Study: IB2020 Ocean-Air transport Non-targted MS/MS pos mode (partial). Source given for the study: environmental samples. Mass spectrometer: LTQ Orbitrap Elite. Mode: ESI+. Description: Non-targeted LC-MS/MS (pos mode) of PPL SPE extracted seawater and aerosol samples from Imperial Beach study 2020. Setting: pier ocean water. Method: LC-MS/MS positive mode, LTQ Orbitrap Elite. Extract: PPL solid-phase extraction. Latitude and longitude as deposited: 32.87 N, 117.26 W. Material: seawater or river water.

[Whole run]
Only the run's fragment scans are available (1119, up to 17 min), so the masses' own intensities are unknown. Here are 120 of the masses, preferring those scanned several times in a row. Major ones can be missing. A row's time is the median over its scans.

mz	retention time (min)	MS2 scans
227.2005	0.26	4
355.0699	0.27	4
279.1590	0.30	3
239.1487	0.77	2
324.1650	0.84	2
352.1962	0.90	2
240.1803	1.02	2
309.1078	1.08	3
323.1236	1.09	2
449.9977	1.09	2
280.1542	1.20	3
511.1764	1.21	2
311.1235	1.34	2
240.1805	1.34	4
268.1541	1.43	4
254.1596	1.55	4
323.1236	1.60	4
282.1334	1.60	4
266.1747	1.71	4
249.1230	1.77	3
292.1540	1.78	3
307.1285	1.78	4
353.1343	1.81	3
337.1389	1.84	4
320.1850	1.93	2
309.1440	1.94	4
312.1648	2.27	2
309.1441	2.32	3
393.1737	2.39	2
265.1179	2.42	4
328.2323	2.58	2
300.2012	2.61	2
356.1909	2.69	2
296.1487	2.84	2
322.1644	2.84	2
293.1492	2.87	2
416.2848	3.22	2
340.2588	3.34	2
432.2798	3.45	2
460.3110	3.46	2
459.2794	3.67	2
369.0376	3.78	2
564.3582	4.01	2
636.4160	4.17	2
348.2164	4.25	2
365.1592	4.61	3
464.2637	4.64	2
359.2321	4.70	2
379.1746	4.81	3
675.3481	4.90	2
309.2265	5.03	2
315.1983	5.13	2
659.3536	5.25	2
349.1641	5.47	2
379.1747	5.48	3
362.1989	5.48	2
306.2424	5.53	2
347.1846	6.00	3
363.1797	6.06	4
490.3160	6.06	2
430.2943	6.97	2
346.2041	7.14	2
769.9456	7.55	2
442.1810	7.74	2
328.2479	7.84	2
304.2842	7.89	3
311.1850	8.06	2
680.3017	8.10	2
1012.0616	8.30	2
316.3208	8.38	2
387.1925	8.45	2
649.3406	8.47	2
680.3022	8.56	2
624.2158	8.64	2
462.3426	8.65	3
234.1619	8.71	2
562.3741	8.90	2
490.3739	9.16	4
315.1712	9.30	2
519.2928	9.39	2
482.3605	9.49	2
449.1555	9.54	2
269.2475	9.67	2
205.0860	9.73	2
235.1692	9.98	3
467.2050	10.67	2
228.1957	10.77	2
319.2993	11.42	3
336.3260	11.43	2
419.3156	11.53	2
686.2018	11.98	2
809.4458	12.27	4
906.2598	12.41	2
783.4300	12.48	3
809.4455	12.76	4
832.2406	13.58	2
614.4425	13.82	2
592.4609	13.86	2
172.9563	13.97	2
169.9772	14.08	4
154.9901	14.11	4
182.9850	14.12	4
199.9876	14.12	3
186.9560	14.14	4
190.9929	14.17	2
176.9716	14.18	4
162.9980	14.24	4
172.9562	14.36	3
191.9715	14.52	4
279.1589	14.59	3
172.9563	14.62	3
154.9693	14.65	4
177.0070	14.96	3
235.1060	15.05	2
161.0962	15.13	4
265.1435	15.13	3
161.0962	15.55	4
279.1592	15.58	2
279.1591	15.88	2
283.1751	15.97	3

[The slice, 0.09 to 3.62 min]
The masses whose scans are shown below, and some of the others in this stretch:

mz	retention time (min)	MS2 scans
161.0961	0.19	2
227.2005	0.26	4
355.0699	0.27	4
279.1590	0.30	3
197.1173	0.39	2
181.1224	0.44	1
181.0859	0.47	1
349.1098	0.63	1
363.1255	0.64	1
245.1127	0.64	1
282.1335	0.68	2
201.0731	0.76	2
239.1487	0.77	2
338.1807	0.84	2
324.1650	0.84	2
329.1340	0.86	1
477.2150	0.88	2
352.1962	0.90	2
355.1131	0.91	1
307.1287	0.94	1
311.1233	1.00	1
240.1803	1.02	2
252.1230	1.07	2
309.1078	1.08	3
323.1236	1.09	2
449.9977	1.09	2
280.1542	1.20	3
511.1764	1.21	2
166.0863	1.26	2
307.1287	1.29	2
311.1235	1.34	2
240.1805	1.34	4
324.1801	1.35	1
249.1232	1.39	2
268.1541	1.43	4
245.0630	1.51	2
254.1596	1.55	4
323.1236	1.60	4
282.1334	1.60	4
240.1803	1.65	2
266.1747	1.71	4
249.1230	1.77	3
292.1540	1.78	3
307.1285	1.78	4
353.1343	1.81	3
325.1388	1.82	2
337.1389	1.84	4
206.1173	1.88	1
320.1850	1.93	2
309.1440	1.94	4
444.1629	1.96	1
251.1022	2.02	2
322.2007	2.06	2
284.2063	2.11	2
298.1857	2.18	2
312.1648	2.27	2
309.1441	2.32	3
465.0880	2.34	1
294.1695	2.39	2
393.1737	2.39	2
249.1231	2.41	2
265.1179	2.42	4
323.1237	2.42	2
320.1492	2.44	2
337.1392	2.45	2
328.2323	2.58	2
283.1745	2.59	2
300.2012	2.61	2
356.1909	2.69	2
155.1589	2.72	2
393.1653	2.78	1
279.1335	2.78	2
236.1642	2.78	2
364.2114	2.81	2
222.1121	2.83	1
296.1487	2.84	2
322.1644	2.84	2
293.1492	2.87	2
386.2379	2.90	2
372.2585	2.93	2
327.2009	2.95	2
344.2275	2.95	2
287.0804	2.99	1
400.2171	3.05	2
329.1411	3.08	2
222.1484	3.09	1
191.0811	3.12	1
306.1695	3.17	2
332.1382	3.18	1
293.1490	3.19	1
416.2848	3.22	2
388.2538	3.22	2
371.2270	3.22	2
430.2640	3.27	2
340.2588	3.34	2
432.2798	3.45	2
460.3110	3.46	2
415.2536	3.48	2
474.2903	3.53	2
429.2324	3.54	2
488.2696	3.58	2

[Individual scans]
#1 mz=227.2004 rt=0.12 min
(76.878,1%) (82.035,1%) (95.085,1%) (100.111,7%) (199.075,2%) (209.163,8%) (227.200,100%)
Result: Best ion formula, uncertain: C14H27O2+. This spectrum alone may not be enough to confirm it.

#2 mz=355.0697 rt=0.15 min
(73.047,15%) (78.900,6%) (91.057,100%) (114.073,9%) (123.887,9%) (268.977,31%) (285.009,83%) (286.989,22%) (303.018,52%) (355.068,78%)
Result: Likely siloxane background ion. This scan alone may not settle the call.

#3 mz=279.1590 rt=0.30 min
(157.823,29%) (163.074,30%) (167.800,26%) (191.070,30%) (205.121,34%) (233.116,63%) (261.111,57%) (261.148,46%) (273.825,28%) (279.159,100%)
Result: Likely formula C16H22O4 ([M+H]+, ion C16H23O4+).

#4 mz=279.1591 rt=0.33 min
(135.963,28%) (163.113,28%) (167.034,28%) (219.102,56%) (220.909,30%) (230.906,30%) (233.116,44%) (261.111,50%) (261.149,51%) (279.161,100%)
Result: Ion formula C16H23O4+; adduct and structure open.

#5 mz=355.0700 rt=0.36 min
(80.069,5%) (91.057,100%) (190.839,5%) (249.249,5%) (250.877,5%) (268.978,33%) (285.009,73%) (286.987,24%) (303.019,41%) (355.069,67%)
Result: Likely siloxane background ion. This scan alone may not settle the call.

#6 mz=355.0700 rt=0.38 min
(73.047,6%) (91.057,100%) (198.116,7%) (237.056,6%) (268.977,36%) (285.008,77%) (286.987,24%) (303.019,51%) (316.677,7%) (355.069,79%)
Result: Likely siloxane background ion. This scan alone may not settle the call.

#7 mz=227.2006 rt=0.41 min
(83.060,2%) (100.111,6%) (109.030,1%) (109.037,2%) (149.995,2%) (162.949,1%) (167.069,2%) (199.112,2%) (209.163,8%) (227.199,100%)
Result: Formula: undetermined. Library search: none.

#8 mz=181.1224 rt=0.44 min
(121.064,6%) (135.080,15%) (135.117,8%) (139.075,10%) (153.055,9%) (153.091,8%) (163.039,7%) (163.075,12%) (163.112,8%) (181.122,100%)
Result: Likely formula C11H16O2 ([M+H]+, ion C11H17O2+).

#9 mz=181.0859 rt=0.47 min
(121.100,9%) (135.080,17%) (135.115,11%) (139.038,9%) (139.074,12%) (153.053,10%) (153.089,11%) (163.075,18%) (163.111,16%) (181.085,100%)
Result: Likely formula C10H12O3 ([M+H]+, ion C10H13O3+). This scan alone may not settle the call.
Assigned peaks: 181.085 = precursor; 163.075 = C10H11O2+ (H2O lost); 153.089 = C9H13O2+ (CO lost); 153.053 = C8H9O3+ (C2H4 lost); 139.074 = C8H11O2+ (C2H2O lost); 139.038 = C7H7O3+ (C3H6 lost); 135.080 = C9H11O+ (CH2O2 lost)
Candidates for C10H12O3 [M+H]+, with the chance of each: Anisyl acetate, COc1ccc(COC(C)=O)cc1 20%; COc1ccc(CCC(=O)O)cc1 3%; none of these 77%

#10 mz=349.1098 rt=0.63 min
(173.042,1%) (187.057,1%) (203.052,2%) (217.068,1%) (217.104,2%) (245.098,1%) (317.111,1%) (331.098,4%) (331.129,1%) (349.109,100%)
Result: Likely formula C12H22O10 ([M+Na]+, ion C12H22NaO10+). Class: Organooxygen compounds.
Assigned peaks: 349.109 = precursor; 331.098 = C12H20NaO9+ (H2O lost); 245.098 = C9H18NaO6+ (C3H4O4 lost); 217.104 = C8H18NaO5+ (C4H4O5 lost); 217.068 = C7H14NaO6+ (C5H8O4 lost); 203.052 = C6H12NaO6+ (C6H10O4 lost); 187.057 = C6H12NaO5+ (C6H10O5 lost); 173.042 = C5H10NaO5+ (C7H12O5 lost)

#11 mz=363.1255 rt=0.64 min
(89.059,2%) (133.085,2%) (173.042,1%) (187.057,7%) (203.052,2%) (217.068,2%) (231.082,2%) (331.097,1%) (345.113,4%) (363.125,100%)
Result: Best ion formula, uncertain: C13H24NaO10+.
Assigned peaks: 363.125 = precursor; 345.113 = C13H22NaO9+ (H2O lost); 231.082 = C8H16NaO6+ (C5H8O4 lost); 217.068 = C7H14NaO6+ (C6H10O4 lost); 203.052 = C6H12NaO6+ (C7H12O4 lost); 187.057 = C6H12NaO5+ (C7H12O5 lost); 173.042 = C5H10NaO5+ (C8H14O5 lost); 133.085 = C6H13O3+; 89.059 = C4H9O2+

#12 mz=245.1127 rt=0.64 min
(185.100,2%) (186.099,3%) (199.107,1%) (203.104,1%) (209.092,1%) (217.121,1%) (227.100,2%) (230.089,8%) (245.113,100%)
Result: palythine, COC1C(=N)CC(O)(CO)CC1=NCC(=O)O; C10H16N2O5, [M+H]+. No standard was run. Class: Carboxylic acids and derivatives.
Assigned peaks: 245.113 = precursor; 230.089 = C9H14N2O5+•; 209.092 = C10H13N2O3+ (2 H2O lost); 199.107 = C9H15N2O3+ (CH2O2 lost)
Candidates for C10H16N2O5 [M+H]+, with the chance of each: palythine, COC1C(=N)CC(O)(CO)CC1=NCC(=O)O 93%; none of these 7%

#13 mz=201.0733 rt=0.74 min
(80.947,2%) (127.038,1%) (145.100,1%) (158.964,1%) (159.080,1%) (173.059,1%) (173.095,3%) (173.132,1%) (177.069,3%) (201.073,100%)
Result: By mass alone: 127.038 C6H7O3+. Formula: undetermined. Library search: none.

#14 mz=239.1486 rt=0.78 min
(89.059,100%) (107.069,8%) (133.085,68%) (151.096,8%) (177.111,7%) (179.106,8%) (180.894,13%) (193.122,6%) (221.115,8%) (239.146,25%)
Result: Likely pentaethylene glycol, OCCOCCOCCOCCOCCO or a close isomer (C10H22O6, [M+H]+). Class: Organooxygen compounds.
Assigned peaks: 239.146 = precursor; 177.111 = C8H17O4+ (C2H6O2 lost); 151.096 = C6H15O4+ (C4H8O2 lost); 133.085 = C6H13O3+ (C4H10O3 lost); 107.069 = C4H11O3+ (C6H12O3 lost); 89.059 = C4H9O2+ (C6H14O4 lost)
Candidates for C10H22O6 [M+H]+, with the chance of each: pentaethylene glycol, OCCOCCOCCOCCOCCO 49%; none of these 51%

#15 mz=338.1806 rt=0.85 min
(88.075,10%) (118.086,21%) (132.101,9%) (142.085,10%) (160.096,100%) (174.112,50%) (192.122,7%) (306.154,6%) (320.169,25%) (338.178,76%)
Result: Ion formula C14H28NO8+; adduct and structure open.
Assigned peaks: 338.178 = precursor; 320.169 = C14H26NO7+ (H2O lost); 306.154 = C13H24NO7+ (CH4O lost); 192.122 = C8H18NO4+ (C6H10O4 lost); 174.112 = C8H16NO3+ (C6H12O5 lost); 160.096 = C7H14NO3+ (C7H14O5 lost); 142.085 = C7H12NO2+ (C7H16O6 lost); 132.101 = C6H14NO2+; 118.086 = C5H12NO2+; 88.075 = C4H10NO+

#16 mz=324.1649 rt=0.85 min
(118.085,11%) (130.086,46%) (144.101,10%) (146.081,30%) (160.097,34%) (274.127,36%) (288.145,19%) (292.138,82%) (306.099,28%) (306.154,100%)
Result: Likely formula C13H25NO8 ([M+H]+, ion C13H26NO8+).
Assigned peaks: 306.154 = C13H24NO7+ (H2O lost); 292.138 = C12H22NO7+ (CH4O lost); 274.127 = C12H20NO6+; 160.097 = C7H14NO3+ (C6H12O5 lost); 146.081 = C6H12NO3+ (C7H14O5 lost); 144.101 = C7H14NO2+ (C6H12O6 lost); 130.086 = C6H12NO2+ (C7H14O6 lost); 118.085 = C5H12NO2+

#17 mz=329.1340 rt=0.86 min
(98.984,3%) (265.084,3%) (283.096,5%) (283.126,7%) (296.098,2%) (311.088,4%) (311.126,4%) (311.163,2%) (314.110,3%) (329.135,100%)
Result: Neutral losses: CH2O2 to 283.126. Formula: undetermined. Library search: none.

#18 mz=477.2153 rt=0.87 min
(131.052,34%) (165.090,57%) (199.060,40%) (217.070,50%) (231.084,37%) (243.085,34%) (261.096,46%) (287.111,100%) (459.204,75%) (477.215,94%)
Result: Neutral losses: H2O to 459.204. Candidate ion formulas, none certain: C22H37O9S+ 0.15. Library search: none.

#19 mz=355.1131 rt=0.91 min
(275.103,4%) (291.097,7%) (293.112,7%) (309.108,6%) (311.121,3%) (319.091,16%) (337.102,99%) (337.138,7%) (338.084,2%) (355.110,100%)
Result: Likely formula C15H18N2O8 ([M+H]+, ion C15H19N2O8+).
Assigned peaks: 355.110 = precursor; 337.102 = C15H17N2O7+ (H2O lost); 319.091 = C15H15N2O6+ (2 H2O lost); 309.108 = C14H17N2O6+ (CH2O2 lost); 293.112 = C14H17N2O5+ (CH2O3 lost); 291.097 = C14H15N2O5+ (CH2O2 + H2O lost)
Candidates for C15H18N2O8 [M+H]+, with the chance of each: O=C(O)CCCC(NC=CC1=CC(C(=O)O)=NC(C(=O)O)C1)C(=O)O (in silico) 8%; Nc1c(CC(=O)O)c(N)c(CC(=O)O)c(CC(=O)O)c1CCC(=O)O 4%; Nc1c(CCC(=O)O)c(CC(=O)O)c(N)c(CC(=O)O)c1CC(=O)O 3%; none of these 85%

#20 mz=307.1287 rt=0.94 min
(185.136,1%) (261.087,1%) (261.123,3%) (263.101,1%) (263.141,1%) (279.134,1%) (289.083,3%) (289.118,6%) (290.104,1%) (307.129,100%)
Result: Best ion formula, uncertain: C15H19N2O5+. This spectrum alone may not be enough to confirm it.

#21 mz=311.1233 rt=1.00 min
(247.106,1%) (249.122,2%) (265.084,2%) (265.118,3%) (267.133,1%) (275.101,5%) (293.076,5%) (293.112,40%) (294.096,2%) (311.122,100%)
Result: Ion formula C14H19N2O6+; adduct and structure open.
Assigned peaks: 311.122 = precursor; 294.096 = C14H16NO6+ (NH3 lost); 293.112 = C14H17N2O5+ (H2O lost); 275.101 = C14H15N2O4+ (2 H2O lost); 265.118 = C13H17N2O4+ (CH2O2 lost); 249.122 = C13H17N2O3+ (CH2O3 lost)
Candidates for C14H18N2O6 [M+H]+, with the chance of each: O=C(O)CCCCN=CC=C1C=C(C(=O)O)NC(C(=O)O)C1 18%; O=C(O)CCCNC1=CC(=O)C(NCCCC(=O)O)=CC1=O 16%; none of these 66%

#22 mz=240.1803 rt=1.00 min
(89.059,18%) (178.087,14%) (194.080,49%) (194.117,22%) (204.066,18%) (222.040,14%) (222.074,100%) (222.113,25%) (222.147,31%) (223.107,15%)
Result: Ion formula C10H26NO5+; adduct and structure open. This scan alone may not settle the call.

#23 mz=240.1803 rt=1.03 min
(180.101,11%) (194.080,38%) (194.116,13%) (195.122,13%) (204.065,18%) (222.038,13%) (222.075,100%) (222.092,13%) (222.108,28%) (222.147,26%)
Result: Ion formula C10H26NO5+; adduct and structure open. This scan alone may not settle the call.

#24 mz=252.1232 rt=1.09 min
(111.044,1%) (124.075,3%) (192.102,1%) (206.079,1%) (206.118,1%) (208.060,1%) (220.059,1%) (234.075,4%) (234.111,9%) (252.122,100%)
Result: Likely formula C13H17NO4 ([M+H]+, ion C13H18NO4+).
Assigned peaks: 252.122 = precursor; 234.111 = C13H16NO3+ (H2O lost); 208.060 = C10H10NO4+ (C3H8 lost); 192.102 = C11H14NO2+ (C2H4O2 lost); 124.075 = C7H10NO+ (C6H8O3 lost); 111.044 = C6H7O2+ (C7H11NO2 lost)

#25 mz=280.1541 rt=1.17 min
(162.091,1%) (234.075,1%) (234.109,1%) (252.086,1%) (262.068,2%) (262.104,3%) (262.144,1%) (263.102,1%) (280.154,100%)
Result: Best ion formula, uncertain: C15H22NO4+. This scan alone may not settle the call.

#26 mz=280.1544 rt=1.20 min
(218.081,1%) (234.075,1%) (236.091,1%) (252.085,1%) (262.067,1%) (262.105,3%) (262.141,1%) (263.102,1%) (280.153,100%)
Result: Best ion formula, uncertain: C15H22NO4+. This scan alone may not settle the call.

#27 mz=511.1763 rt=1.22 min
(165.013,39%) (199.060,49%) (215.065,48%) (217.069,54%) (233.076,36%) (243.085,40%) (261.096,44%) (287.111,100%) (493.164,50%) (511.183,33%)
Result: Level 4: C19H31N2O14+.
Assigned peaks: 493.164 = C19H29N2O13+ (H2O lost); 287.111 = C13H19O7+; 261.096 = C11H17O7+; 243.085 = C11H15O6+; 233.076 = C8H13N2O6+; 217.069 = C9H13O6+; 215.065 = C8H11N2O5+; 199.060 = C9H11O5+; 165.013 = C3H5N2O6+

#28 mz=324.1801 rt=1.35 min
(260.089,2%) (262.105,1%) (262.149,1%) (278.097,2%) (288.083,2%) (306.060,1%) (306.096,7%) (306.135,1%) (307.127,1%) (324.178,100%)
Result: Best ion formula, uncertain: C17H26NO5+. This spectrum alone may not be enough to confirm it.

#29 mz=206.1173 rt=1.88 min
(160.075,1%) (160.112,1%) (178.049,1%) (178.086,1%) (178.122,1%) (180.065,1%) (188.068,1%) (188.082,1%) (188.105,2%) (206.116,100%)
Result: Ion formula C12H16NO2+; adduct and structure open.
Assigned peaks: 206.116 = precursor; 188.105 = C12H14NO+ (H2O lost); 188.082 = C12H12O2+•; 178.122 = C11H16NO+ (CO lost); 178.086 = C10H12NO2+ (C2H4 lost); 160.112 = C11H14N+ (CH2O2 lost); 160.075 = C10H10NO+ (C2H6O lost)

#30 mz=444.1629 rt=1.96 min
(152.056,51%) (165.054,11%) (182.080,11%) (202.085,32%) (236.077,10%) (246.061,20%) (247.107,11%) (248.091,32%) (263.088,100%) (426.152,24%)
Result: Likely formula C19H21N7O6 ([M+H]+, ion C19H22N7O6+). Class: Carboxylic acids and derivatives.
Assigned peaks: 426.152 = C19H20N7O5+ (H2O lost); 263.088 = C10H11N6O3+ (C9H11NO3 lost); 248.091 = C13H14NO4+ (C6H8N6O2 lost); 247.107 = C13H15N2O3+ (C6H7N5O3 lost); 246.061 = C10H8N5O3+ (C9H14N2O3 lost); 236.077 = C9H10N5O3+; 202.085 = C12H12NO2+; 182.080 = C9H12NO3+; 165.054 = C9H9O3+; 152.056 = C5H6N5O+

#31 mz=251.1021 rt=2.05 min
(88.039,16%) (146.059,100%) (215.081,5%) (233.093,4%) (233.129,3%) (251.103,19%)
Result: Likely formula C12H14N2O4 ([M+H]+, ion C12H15N2O4+).
Assigned peaks: 251.103 = precursor; 215.081 = C12H11N2O2+ (2 H2O lost); 146.059 = C9H8NO+ (C3H7NO3 lost); 88.039 = C3H6NO2+ (C9H9NO2 lost)
Candidates for C12H14N2O4 [M+H]+, with the chance of each: COC(=O)C(N)CC1(O)C(=O)Nc2ccccc21 (in silico) 10%; none of these 90%

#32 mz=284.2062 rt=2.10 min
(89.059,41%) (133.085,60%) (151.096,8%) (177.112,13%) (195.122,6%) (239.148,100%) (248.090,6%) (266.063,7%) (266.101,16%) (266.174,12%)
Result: Likely formula C12H26O6 ([M+NH4]+, ion C12H30NO6+). Class: Organooxygen compounds.
Assigned peaks: 239.148 = C10H23O6+ (C2H7N lost); 195.122 = C8H19O5+ (C4H11NO lost); 151.096 = C6H15O4+ (C6H15NO2 lost); 133.085 = C6H13O3+; 89.059 = C4H9O2+
Candidates for C12H26O6 [M+NH4]+, with the chance of each: 3,6,9,12,15-Pentaoxaheptadecan-1-ol, CCOCCOCCOCCOCCOCCO 41%; none of these 59%

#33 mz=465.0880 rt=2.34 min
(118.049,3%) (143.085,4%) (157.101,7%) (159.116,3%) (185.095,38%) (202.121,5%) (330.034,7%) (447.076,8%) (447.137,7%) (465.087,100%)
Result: Neutral losses: H2O to 447.076. By mass alone: 159.116 C12H15+, 157.101 C12H13+, 143.085 C11H11+, 118.049 C4H8NO3+. Candidate ion formulas, none certain: C18H17N4O11+ 0.43. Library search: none.

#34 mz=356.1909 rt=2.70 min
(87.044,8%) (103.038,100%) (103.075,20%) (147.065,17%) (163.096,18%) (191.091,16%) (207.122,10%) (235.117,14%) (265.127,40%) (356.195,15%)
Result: Likely formula C14H26O9 ([M+NH4]+, ion C14H30NO9+).
Assigned peaks: 265.127 = C11H21O7+ (C3H9NO2 lost); 235.117 = C10H19O6+ (C4H11NO3 lost); 207.122 = C9H19O5+ (C5H11NO4 lost); 191.091 = C8H15O5+ (C6H15NO4 lost); 163.096 = C7H15O4+ (C7H15NO5 lost); 147.065 = C6H11O4+; 103.075 = C5H11O2+; 103.038 = C4H7O3+; 87.044 = C4H7O2+
Candidates for C14H26O9 [M+NH4]+, with the chance of each: CCOC(=O)COCCOCCOCCOCCOCC(=O)O 21%; none of these 79%

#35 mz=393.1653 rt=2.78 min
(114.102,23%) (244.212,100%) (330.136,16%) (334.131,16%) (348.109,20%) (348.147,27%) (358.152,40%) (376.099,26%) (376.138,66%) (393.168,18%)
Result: Neutral losses: NH3 to 376.138. By mass alone: 114.102 C5H12N3+. Formula: undetermined. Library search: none.

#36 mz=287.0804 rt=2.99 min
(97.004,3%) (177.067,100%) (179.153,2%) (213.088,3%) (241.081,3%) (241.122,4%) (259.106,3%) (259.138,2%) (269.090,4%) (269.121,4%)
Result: Likely formula C9H20O6P2 ([M+H]+, ion C9H21O6P2+).
Assigned peaks: 177.067 = C7H14O3P+ (C2H7O3P lost)
Candidates for C9H20O6P2 [M+H]+, with the chance of each: CCC1(COP(C)(=O)OC)COP(C)(=O)OC1 41%; COP1(=O)OC(C)(P(=O)(OC)OC)CC1(C)C 11%; CCC1(COP(C)(=O)CO)COP(C)(=O)OC1 6%; none of these 42%

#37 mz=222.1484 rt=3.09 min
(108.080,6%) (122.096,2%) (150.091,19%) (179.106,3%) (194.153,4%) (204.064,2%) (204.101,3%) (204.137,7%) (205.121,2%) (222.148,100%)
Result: Ion formula C13H20NO2+; adduct and structure open.
Assigned peaks: 222.148 = precursor; 205.121 = C13H17O2+ (NH3 lost); 204.137 = C13H18NO+ (H2O lost); 194.153 = C12H20NO+ (CO lost); 179.106 = C11H15O2+ (C2H5N lost); 150.091 = C9H12NO+ (C4H8O lost); 122.096 = C8H12N+ (C5H8O2 lost); 108.080 = C7H10N+ (C6H10O2 lost)

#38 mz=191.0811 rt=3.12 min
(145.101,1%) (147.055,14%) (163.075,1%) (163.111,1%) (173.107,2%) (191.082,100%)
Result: Ion formula C10H11N2O2+; adduct and structure open.
Assigned peaks: 191.082 = precursor; 147.055 = C8H7N2O+ (C2H4O lost)
Candidates for C10H10N2O2 [M+H]+, with the chance of each: 3-(2-Hydroxyethyl)quinazolin-4(3H)-one, O=c1c2ccccc2ncn1CCO 22%; none of these 78%

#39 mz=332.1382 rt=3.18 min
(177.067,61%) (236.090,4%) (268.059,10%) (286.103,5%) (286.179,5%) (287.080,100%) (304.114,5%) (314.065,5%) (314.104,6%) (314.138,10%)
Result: Neutral losses: C2H7N to 287.080. Formula: undetermined. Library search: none.

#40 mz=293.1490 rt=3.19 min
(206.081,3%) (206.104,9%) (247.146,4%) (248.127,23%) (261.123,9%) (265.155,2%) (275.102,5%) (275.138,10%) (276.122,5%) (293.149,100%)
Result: Likely formula C15H20N2O4 ([M+H]+, ion C15H21N2O4+).
Assigned peaks: 293.149 = precursor; 276.122 = C15H18NO4+ (NH3 lost); 275.138 = C15H19N2O3+ (H2O lost); 261.123 = C14H17N2O3+ (CH4O lost); 248.127 = C14H18NO3+ (CH3NO lost); 206.104 = C11H14N2O2+•; 206.081 = C11H12NO3+ (C4H9NO lost)
Candidates for C15H20N2O4 [M+H]+, with the chance of each: Bripiodionen, CC(C)C1OC(=C2C(=O)C(CC(N)=O)N=C2O)C=CC1C 12%; Epiderstatin, CC1CC(C)C(O)=NC1=CC(=O)CC1CC(=O)N=C(O)C1 9%; none of these 79%

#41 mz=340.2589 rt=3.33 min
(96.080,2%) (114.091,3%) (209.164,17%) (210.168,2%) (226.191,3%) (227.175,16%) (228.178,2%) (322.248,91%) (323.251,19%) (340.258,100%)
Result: Ion formula C18H34N3O3+; adduct and structure open. Class: Lactams.
Assigned peaks: 340.258 = precursor; 322.248 = C18H32N3O2+ (H2O lost); 227.175 = C12H23N2O2+ (C6H11NO lost); 209.164 = C12H21N2O+ (C6H13NO2 lost)

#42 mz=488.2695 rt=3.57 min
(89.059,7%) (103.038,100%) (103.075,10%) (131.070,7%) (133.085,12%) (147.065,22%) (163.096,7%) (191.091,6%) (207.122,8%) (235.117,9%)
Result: Likely formula C20H38O12 ([M+NH4]+, ion C20H42NO12+).
Assigned peaks: 235.117 = C10H19O6+; 207.122 = C9H19O5+; 191.091 = C8H15O5+; 163.096 = C7H15O4+; 147.065 = C6H11O4+; 133.085 = C6H13O3+; 131.070 = C6H11O3+; 103.075 = C5H11O2+; 103.038 = C4H7O3+; 89.059 = C4H9O2+
Candidates for C20H38O12 [M+NH4]+, with the chance of each: CCOC(=O)COCCOCCOCCOCCOCCOCCOCCOCC(=O)O (in silico) 15%; COC(=O)CCOCCOCCOCCOCCOCCOCCOCCOCC(=O)O 13%; COC(=O)COCCOCCOCCOCCOCCOCCOCCOCC(=O)OC 4%; CC(=O)OCCOCCOCCOCCOCCOCCOCCOCCOCC(=O)O 3%; none of these 65%

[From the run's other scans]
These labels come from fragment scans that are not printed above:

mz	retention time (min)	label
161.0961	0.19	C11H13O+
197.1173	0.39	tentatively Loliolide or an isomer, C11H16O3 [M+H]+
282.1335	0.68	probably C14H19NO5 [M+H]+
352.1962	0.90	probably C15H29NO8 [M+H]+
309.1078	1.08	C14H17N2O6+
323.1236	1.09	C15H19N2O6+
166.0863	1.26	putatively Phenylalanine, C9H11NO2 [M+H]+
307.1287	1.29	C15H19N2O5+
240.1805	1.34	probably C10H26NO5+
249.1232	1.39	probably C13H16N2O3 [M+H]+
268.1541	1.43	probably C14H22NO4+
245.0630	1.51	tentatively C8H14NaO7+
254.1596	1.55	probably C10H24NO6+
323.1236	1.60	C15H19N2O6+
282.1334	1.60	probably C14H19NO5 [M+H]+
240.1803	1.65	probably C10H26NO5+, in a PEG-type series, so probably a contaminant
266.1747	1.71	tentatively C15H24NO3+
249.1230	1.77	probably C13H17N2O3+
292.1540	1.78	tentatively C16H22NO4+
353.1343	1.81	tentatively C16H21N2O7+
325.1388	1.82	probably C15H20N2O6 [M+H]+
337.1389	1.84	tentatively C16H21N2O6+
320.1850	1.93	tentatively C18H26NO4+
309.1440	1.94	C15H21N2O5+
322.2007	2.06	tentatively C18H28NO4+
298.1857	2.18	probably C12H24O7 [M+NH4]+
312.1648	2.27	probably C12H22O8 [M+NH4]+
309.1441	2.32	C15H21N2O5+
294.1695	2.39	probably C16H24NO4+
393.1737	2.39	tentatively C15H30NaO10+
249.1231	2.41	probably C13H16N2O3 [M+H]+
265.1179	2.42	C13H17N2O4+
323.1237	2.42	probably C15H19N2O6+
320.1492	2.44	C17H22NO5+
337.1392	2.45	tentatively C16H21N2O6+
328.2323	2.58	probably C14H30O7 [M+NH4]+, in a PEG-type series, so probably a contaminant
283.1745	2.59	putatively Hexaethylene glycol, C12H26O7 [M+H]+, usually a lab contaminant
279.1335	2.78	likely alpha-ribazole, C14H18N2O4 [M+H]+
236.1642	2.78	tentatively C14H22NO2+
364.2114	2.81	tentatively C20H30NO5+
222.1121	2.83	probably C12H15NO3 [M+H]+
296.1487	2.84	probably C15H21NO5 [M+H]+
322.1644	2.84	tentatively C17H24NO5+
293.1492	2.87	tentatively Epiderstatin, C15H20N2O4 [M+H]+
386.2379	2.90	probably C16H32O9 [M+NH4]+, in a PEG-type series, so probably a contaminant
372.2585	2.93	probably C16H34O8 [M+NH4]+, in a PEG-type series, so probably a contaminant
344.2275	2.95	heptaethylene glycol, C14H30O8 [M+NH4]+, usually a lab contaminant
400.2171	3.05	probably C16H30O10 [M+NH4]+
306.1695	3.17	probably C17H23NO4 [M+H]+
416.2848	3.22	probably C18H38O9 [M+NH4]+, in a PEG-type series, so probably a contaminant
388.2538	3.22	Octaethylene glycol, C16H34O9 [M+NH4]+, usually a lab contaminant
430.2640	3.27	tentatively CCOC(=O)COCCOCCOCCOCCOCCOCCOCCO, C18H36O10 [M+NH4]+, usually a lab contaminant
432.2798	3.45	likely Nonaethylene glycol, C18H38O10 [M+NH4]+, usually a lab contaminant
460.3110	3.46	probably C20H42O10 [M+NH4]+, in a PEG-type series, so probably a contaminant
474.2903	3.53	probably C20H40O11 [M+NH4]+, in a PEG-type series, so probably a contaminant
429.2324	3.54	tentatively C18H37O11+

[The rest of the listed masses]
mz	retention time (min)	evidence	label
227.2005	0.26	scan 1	tentatively C14H27O2+
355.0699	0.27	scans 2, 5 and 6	probably a siloxane background ion
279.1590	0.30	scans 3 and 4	probably C16H22O4 [M+H]+
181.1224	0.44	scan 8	probably C11H16O2 [M+H]+
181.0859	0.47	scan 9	probably C10H12O3 [M+H]+
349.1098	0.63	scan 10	probably C12H22O10 [M+Na]+
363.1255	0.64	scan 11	tentatively C13H24NaO10+
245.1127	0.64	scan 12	palythine, C10H16N2O5 [M+H]+
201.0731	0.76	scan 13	not assigned
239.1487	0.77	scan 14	likely pentaethylene glycol or an isomer, C10H22O6 [M+H]+, usually a lab contaminant
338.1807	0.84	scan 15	C14H28NO8+
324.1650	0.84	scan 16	probably C13H25NO8 [M+H]+
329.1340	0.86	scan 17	not assigned
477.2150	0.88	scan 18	not assigned
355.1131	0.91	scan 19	probably C15H18N2O8 [M+H]+
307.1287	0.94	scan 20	tentatively C15H19N2O5+
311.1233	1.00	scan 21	C14H19N2O6+
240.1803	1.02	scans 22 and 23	probably C10H26NO5+
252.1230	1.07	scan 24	probably C13H17NO4 [M+H]+
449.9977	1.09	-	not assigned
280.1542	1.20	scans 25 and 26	tentatively C15H22NO4+
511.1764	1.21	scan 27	C19H31N2O14+
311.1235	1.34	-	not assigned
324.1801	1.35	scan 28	tentatively C17H26NO5+
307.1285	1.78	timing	probably [M+H-H2O]+ of the molecule that gives 325.1388 (C15H20N2O6)
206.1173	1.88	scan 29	C12H16NO2+
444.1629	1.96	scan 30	probably C19H21N7O6 [M+H]+
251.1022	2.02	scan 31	probably C12H14N2O4 [M+H]+
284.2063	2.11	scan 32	probably C12H26O6 [M+NH4]+, in a PEG-type series, so probably a contaminant
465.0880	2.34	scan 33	not assigned
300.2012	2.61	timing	probably [M+NH4]+ of the molecule that gives 283.1745 (putatively Hexaethylene glycol), usually a lab contaminant
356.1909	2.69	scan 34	probably C14H26O9 [M+NH4]+
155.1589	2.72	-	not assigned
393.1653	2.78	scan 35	not assigned
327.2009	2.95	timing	probably [M+H]+ of the molecule that gives 344.2275 (heptaethylene glycol), usually a lab contaminant
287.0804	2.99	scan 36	probably C9H20O6P2 [M+H]+
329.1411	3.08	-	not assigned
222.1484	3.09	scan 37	C13H20NO2+
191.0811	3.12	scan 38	C10H11N2O2+
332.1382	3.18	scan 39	not assigned
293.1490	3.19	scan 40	probably C15H20N2O4 [M+H]+
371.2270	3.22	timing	probably [M+H]+ of the molecule that gives 388.2538 (Octaethylene glycol), usually a lab contaminant
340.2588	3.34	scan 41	C18H34N3O3+
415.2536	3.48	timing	probably [M+H]+ of the molecule that gives 432.2798 (likely Nonaethylene glycol), usually a lab contaminant
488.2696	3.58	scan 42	probably C20H38O12 [M+NH4]+

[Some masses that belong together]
- At 1.82 min, 2 masses probably come from one molecule, C15H20N2O6: 325.1388 [M+H]+ and 307.1285 [M+H-H2O]+.
- At 2.59 min, 2 masses probably come from one molecule, putatively Hexaethylene glycol (C12H26O7), usually a lab contaminant: 283.1745 [M+H]+ and 300.2012 [M+NH4]+.
- At 2.95 min, 2 masses probably come from one molecule, heptaethylene glycol (C14H30O8), usually a lab contaminant: 344.2275 [M+NH4]+ and 327.2009 [M+H]+.
- At 3.22 min, 2 masses probably come from one molecule, Octaethylene glycol (C16H34O9), usually a lab contaminant: 388.2538 [M+NH4]+ and 371.2270 [M+H]+.
- At 3.45 min, 2 masses probably come from one molecule, likely Nonaethylene glycol (C18H38O10), usually a lab contaminant: 432.2798 [M+NH4]+ and 415.2536 [M+H]+.